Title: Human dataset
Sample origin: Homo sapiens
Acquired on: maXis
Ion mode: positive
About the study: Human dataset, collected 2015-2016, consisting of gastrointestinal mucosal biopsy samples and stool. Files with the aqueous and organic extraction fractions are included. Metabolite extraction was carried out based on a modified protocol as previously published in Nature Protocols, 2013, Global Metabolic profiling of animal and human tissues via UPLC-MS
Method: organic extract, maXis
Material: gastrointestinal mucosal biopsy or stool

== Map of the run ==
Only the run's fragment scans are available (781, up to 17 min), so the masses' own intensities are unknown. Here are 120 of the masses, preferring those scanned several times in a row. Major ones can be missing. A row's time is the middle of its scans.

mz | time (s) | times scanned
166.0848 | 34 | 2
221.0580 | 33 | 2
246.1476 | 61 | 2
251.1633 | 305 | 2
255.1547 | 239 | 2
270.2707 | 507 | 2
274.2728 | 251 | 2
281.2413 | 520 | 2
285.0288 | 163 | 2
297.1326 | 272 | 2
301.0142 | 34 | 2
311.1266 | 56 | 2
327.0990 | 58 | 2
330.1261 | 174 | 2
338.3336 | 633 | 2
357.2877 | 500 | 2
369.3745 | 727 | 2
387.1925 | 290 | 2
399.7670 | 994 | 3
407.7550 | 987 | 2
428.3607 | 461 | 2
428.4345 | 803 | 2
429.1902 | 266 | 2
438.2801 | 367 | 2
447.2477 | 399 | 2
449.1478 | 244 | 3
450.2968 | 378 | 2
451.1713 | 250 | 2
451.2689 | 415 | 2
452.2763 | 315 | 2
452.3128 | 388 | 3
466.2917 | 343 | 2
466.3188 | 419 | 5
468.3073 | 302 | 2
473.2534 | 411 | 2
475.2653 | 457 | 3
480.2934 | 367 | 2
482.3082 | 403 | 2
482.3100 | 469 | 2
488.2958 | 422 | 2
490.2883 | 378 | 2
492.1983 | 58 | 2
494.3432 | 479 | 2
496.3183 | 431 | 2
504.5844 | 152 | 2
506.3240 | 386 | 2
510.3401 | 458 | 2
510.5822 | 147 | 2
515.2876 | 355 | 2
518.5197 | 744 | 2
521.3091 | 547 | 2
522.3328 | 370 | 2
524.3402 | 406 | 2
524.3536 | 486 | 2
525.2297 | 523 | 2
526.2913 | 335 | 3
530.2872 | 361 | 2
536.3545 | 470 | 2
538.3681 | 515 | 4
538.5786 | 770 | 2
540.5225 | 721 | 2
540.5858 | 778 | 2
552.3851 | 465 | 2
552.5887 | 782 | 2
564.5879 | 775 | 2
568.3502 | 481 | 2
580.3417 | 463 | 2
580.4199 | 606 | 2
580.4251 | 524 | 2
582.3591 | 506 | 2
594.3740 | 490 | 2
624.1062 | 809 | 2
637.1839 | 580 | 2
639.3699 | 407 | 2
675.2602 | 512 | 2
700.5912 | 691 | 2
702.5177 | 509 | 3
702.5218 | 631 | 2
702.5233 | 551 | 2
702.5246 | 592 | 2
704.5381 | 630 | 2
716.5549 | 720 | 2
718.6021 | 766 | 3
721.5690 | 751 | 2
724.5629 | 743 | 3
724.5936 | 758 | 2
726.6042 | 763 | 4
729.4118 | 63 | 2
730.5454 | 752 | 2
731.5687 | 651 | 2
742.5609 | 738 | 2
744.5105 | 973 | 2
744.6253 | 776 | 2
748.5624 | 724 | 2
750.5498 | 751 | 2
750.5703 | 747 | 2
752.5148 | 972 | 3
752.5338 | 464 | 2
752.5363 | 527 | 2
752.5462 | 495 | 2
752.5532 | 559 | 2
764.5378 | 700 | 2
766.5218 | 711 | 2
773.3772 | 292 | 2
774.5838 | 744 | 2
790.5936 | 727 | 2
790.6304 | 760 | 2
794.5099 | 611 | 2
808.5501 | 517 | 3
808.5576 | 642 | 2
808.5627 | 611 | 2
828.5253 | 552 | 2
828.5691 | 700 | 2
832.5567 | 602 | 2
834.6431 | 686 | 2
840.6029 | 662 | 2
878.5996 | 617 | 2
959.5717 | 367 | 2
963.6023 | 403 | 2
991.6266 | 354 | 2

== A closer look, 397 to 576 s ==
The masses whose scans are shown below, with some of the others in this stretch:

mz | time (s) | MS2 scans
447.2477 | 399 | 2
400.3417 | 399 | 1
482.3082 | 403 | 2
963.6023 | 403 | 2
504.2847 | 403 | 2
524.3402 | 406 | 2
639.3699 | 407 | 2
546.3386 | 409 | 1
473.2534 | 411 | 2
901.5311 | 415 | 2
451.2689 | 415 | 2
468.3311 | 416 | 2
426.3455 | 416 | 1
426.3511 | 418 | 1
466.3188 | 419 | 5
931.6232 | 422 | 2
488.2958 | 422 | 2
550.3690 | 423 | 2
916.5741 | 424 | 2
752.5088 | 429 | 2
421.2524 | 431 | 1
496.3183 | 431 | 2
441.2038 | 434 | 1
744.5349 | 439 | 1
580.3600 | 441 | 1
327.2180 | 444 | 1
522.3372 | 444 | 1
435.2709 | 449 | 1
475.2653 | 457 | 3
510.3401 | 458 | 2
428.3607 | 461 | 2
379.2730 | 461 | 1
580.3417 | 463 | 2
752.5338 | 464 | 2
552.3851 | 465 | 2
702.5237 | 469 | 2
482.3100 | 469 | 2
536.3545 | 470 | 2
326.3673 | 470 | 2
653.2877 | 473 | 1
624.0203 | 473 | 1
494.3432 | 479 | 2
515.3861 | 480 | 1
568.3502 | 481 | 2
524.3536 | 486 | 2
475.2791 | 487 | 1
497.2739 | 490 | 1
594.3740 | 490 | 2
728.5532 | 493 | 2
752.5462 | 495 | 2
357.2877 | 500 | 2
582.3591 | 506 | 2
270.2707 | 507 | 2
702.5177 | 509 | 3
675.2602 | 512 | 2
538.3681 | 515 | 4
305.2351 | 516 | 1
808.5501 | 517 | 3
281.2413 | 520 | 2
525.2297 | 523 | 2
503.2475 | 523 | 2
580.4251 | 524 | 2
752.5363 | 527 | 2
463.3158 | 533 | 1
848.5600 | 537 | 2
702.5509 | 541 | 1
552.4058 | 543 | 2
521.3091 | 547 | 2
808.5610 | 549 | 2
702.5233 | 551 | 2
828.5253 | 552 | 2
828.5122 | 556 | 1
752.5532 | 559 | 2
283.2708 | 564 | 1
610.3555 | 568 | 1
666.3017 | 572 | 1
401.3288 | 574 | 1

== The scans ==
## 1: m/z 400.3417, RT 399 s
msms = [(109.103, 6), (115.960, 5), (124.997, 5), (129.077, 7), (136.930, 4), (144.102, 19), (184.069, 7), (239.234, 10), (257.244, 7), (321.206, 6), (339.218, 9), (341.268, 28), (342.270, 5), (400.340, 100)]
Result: Losses from the precursor: C3H9N to 341.268. Fragment formulas: 341.268 C20H37O4+, 239.234 C16H31O+, 144.102 C7H14NO2+. Ion formula C23H46NO4+; adduct and structure open.

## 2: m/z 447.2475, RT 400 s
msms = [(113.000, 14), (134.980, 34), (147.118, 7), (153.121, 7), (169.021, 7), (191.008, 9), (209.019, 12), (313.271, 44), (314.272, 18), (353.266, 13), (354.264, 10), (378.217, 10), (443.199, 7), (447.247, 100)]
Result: Assigned product ions: 353.266 C19H38NaO4+, 313.271 C19H37O3+, 191.008 C4H9NaO5P+, 134.980 CH5NaO4P+. Best ion formula, uncertain: C20H41NaO7P+.
Possible structures for C20H41O7P [M+Na]+ (probability):
  CCCCCCCCCCCCCCCC(=O)OCC(O)COP(=O)(O)OC: 34%
  something else: 66%

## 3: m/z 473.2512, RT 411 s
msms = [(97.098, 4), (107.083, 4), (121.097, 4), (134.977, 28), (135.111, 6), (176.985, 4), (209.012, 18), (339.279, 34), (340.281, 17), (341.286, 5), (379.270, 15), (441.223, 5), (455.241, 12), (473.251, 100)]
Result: Losses from the precursor: H2O to 455.241, CH4O to 441.223. Small ions: 135.111 C5H15N2O2+.

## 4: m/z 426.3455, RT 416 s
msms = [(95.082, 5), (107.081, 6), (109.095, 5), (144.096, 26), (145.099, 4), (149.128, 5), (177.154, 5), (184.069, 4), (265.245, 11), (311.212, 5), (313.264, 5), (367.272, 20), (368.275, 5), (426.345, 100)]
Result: Losses from the precursor: C3H9N to 367.272.

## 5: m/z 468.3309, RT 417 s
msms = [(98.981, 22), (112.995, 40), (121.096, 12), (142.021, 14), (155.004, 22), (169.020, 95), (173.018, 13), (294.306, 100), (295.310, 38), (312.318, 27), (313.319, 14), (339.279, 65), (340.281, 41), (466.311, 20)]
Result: Small ions: 121.096 C4H13N2O2+.

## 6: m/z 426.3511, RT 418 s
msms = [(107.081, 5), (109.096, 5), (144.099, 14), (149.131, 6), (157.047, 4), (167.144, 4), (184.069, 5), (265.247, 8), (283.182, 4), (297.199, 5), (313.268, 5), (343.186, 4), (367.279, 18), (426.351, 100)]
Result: Losses from the precursor: C3H9N to 367.279. Small ions: 167.144 C11H19O+.

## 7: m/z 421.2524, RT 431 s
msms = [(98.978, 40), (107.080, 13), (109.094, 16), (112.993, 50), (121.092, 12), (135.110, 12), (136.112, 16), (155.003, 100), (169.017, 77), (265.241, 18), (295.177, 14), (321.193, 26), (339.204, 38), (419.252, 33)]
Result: Small ions: 136.112 C9H14N+, 107.080 C3H11N2O2+.

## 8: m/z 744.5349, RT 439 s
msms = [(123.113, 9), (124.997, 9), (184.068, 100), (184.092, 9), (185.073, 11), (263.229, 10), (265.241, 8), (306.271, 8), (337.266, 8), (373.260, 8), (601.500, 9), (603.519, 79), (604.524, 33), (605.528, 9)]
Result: Losses from the precursor: C2H8NO4P to 603.519.

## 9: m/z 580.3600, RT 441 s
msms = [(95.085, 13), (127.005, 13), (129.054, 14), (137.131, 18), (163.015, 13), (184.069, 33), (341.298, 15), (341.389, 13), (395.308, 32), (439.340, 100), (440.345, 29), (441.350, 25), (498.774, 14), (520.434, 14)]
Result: Losses from the precursor: C2H8NO4P to 439.340. Fragments: 441.350 C26H50O3P+, 439.340 C26H47O5+, 129.054 C6H9O3+, 95.085 C7H11+. Best ion formula, uncertain: C28H55NO9P+.

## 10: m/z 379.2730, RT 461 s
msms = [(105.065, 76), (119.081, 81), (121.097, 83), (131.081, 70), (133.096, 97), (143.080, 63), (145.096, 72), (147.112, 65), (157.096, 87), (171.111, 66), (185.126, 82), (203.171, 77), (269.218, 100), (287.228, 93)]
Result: Small ions: 147.112 C6H15N2O2+, 145.096 C6H13N2O2+, 133.096 C5H13N2O2+, 131.081 C5H11N2O2+.

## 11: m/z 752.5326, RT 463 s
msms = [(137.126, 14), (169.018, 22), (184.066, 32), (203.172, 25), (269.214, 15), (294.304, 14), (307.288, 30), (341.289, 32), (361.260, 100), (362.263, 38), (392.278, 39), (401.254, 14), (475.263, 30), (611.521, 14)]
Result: Unassigned.

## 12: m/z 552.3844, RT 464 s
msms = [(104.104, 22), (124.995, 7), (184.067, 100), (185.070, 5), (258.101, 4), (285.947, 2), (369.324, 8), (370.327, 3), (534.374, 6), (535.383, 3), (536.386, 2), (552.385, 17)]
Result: Best ion formula, uncertain: C31H54NO7+. The call may need more than this one scan. Much of the strong signal is not assigned to this ion.

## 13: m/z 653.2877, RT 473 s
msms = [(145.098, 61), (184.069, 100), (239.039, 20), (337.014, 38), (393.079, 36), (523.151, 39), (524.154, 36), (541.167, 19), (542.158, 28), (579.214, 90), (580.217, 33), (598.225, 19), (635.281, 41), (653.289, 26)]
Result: Losses from the precursor: H2O to 635.281. Candidate ion formulas, none certain: C31H45N2O13+, score 0.09.

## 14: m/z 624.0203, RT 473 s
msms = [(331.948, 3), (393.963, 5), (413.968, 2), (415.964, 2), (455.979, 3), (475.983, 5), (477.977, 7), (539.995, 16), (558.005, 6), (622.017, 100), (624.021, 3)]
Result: Reads as inorganic or metal-containing ion.

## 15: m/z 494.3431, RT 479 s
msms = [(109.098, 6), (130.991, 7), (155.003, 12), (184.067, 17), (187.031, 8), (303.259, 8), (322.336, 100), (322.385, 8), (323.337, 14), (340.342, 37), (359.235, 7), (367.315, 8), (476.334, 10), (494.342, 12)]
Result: Losses from the precursor: H2O to 476.334.

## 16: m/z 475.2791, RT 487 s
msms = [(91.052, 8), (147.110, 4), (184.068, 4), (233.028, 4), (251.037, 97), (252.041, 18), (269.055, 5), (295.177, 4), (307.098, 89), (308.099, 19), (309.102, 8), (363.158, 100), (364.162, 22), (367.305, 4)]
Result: Best ion formula, uncertain: C24H44O7P+. Another ion of the same compound would help confirm this. Much of the strong signal is not assigned to this ion.

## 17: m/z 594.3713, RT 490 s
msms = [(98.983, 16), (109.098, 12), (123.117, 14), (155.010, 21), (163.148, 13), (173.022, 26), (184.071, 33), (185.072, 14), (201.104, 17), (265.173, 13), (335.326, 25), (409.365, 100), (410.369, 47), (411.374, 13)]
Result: A weak lead: PS O-23:1, C29H56NO9P, [M+H]+. This scan alone may not settle the call.

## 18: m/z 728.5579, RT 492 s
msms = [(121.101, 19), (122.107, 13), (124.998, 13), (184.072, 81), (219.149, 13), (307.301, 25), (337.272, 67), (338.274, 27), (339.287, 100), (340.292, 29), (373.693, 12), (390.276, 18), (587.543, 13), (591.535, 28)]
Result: Losses from the precursor: C2H8NO4P to 587.543. Assigned ions: 591.535 C38H71O4+, 339.287 C21H39O3+, 337.272 C21H37O3+, 307.301 C21H39O+, 184.072 C5H15NO4P+, 121.101 C9H13+. Best ion formula, uncertain: C41H79NO7P+.

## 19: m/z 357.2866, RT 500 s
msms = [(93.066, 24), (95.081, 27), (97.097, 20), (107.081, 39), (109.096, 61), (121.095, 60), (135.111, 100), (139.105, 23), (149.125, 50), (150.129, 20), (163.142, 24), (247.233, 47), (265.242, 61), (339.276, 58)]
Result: Losses from the precursor: H2O to 339.276.

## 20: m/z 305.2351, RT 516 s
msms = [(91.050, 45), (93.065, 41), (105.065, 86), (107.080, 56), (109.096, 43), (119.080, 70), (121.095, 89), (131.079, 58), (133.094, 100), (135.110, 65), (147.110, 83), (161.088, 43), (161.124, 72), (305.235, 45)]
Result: Small ions: 105.065 C3H9N2O2+.

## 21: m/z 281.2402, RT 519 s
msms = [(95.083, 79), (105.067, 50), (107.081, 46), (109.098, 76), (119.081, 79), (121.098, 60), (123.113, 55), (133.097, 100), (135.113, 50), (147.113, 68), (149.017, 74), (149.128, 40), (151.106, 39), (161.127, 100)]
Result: Small ions: 151.106 C5H15N2O3+, 107.081 C3H11N2O2+.

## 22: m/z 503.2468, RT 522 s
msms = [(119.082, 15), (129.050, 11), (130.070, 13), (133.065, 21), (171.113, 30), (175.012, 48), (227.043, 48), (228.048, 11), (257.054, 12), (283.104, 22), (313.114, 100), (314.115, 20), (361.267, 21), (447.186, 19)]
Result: Losses from the precursor: C4H8 to 447.186.

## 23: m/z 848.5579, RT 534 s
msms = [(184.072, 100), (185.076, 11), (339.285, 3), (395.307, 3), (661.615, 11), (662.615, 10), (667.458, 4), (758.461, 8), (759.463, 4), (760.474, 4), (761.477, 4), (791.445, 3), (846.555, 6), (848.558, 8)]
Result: Best ion formula, uncertain: C46H84KNO8P+. Another ion of the same compound would help confirm this.

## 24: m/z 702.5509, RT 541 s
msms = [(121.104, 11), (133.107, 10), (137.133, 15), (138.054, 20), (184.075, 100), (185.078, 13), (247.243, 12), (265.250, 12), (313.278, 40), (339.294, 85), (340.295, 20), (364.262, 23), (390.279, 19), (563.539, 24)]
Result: Small ions: 137.133 C10H17+.

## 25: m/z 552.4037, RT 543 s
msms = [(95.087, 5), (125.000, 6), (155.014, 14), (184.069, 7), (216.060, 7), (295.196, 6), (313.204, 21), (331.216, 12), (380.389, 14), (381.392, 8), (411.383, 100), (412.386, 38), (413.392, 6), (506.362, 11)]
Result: Losses from the precursor: C2H6O to 506.362, C2H8NO4P to 411.383. Fragment formulas: 411.383 C26H51O3+, 380.389 C25H50NO+. Best ion formula, uncertain: C28H59NO7P+. Class: Glycerophospholipids.

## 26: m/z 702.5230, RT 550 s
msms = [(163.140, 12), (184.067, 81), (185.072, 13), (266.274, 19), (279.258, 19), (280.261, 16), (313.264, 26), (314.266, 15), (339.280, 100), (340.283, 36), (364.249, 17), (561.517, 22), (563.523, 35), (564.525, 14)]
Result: No confident match or formula.

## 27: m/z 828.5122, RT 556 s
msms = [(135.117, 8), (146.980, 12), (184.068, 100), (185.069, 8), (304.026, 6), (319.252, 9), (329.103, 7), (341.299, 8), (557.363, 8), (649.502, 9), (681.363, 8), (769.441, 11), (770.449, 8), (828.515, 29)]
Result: Losses from the precursor: C3H9N to 769.441. Assigned product ions: 769.441 C42H67NaO9P+, 146.980 C2H5NaO4P+. Best ion formula, uncertain: C45H76NNaO9P+.

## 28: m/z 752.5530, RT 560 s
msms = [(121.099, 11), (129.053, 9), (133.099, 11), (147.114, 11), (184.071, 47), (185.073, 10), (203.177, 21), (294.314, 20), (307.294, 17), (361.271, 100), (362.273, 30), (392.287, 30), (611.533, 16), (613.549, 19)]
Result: Losses from the precursor: C2H8NO4P to 611.533. Assigned product ions: 361.271 C23H37O3+, 294.314 C20H40N+. Ion formula C43H79NO7P+; adduct and structure open.

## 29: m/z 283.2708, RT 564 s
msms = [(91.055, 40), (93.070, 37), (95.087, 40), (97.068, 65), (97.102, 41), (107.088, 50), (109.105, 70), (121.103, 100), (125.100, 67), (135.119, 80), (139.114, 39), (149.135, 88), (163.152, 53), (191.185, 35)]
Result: No annotation.

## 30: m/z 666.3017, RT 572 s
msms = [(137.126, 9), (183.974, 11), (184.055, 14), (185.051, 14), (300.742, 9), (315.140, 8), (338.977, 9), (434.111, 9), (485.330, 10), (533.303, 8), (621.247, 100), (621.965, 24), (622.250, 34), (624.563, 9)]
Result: Losses from the precursor: C2H7N to 621.247.

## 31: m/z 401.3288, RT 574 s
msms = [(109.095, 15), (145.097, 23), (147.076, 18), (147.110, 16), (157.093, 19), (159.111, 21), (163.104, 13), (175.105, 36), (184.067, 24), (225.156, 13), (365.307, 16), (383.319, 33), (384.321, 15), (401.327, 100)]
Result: Losses from the precursor: H2O to 383.319, 2 H2O to 365.307.

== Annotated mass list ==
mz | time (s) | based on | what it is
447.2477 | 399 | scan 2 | tentatively C20H41NaO7P+
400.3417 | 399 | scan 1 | probably C23H46NO4+
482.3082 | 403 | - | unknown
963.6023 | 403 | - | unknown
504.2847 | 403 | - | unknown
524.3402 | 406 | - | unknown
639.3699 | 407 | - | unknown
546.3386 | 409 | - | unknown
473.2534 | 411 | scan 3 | unknown
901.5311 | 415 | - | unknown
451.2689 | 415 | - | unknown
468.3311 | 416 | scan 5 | unknown
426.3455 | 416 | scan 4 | unknown
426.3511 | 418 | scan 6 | unknown
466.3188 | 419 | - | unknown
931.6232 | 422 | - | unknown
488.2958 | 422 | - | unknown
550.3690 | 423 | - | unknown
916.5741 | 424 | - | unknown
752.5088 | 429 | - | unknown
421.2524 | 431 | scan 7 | unknown
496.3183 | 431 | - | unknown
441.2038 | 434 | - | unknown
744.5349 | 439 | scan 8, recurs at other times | unknown (perhaps background, or a peak's tail)
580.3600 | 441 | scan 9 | tentatively C28H55NO9P+
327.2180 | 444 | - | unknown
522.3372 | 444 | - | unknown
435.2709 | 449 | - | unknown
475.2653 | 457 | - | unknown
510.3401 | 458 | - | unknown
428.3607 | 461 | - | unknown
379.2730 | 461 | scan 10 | unknown
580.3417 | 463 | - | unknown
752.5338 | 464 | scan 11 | unknown
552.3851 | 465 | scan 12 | tentatively C31H54NO7+ (the spectrum may be mixed)
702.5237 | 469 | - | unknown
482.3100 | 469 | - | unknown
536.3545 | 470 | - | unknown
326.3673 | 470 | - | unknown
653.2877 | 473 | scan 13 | unknown
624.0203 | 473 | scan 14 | probably an inorganic or metal-containing ion
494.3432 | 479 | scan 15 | unknown
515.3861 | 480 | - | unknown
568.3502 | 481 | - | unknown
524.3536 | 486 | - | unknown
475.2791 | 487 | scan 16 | tentatively C24H44O7P+ (the spectrum may be mixed)
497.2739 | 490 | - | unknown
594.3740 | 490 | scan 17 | tentatively PS O-23:1, C29H56NO9P [M+H]+
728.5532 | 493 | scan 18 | tentatively C41H79NO7P+
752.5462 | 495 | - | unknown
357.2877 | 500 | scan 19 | unknown
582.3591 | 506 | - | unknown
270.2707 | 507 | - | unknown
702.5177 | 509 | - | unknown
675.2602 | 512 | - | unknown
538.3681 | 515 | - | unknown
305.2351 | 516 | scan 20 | unknown
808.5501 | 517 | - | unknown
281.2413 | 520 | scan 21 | unknown
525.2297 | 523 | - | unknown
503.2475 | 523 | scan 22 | unknown
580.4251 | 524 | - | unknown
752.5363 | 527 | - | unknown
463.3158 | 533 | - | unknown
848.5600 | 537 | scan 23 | tentatively C46H84KNO8P+
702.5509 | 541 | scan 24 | unknown
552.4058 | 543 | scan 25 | tentatively C28H59NO7P+
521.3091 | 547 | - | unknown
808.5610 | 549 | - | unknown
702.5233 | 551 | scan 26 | unknown
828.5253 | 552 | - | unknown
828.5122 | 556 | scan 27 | tentatively C45H76NNaO9P+
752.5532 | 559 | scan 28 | probably C43H79NO7P+
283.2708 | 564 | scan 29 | unknown
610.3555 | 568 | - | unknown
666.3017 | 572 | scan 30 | unknown
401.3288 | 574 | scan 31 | unknown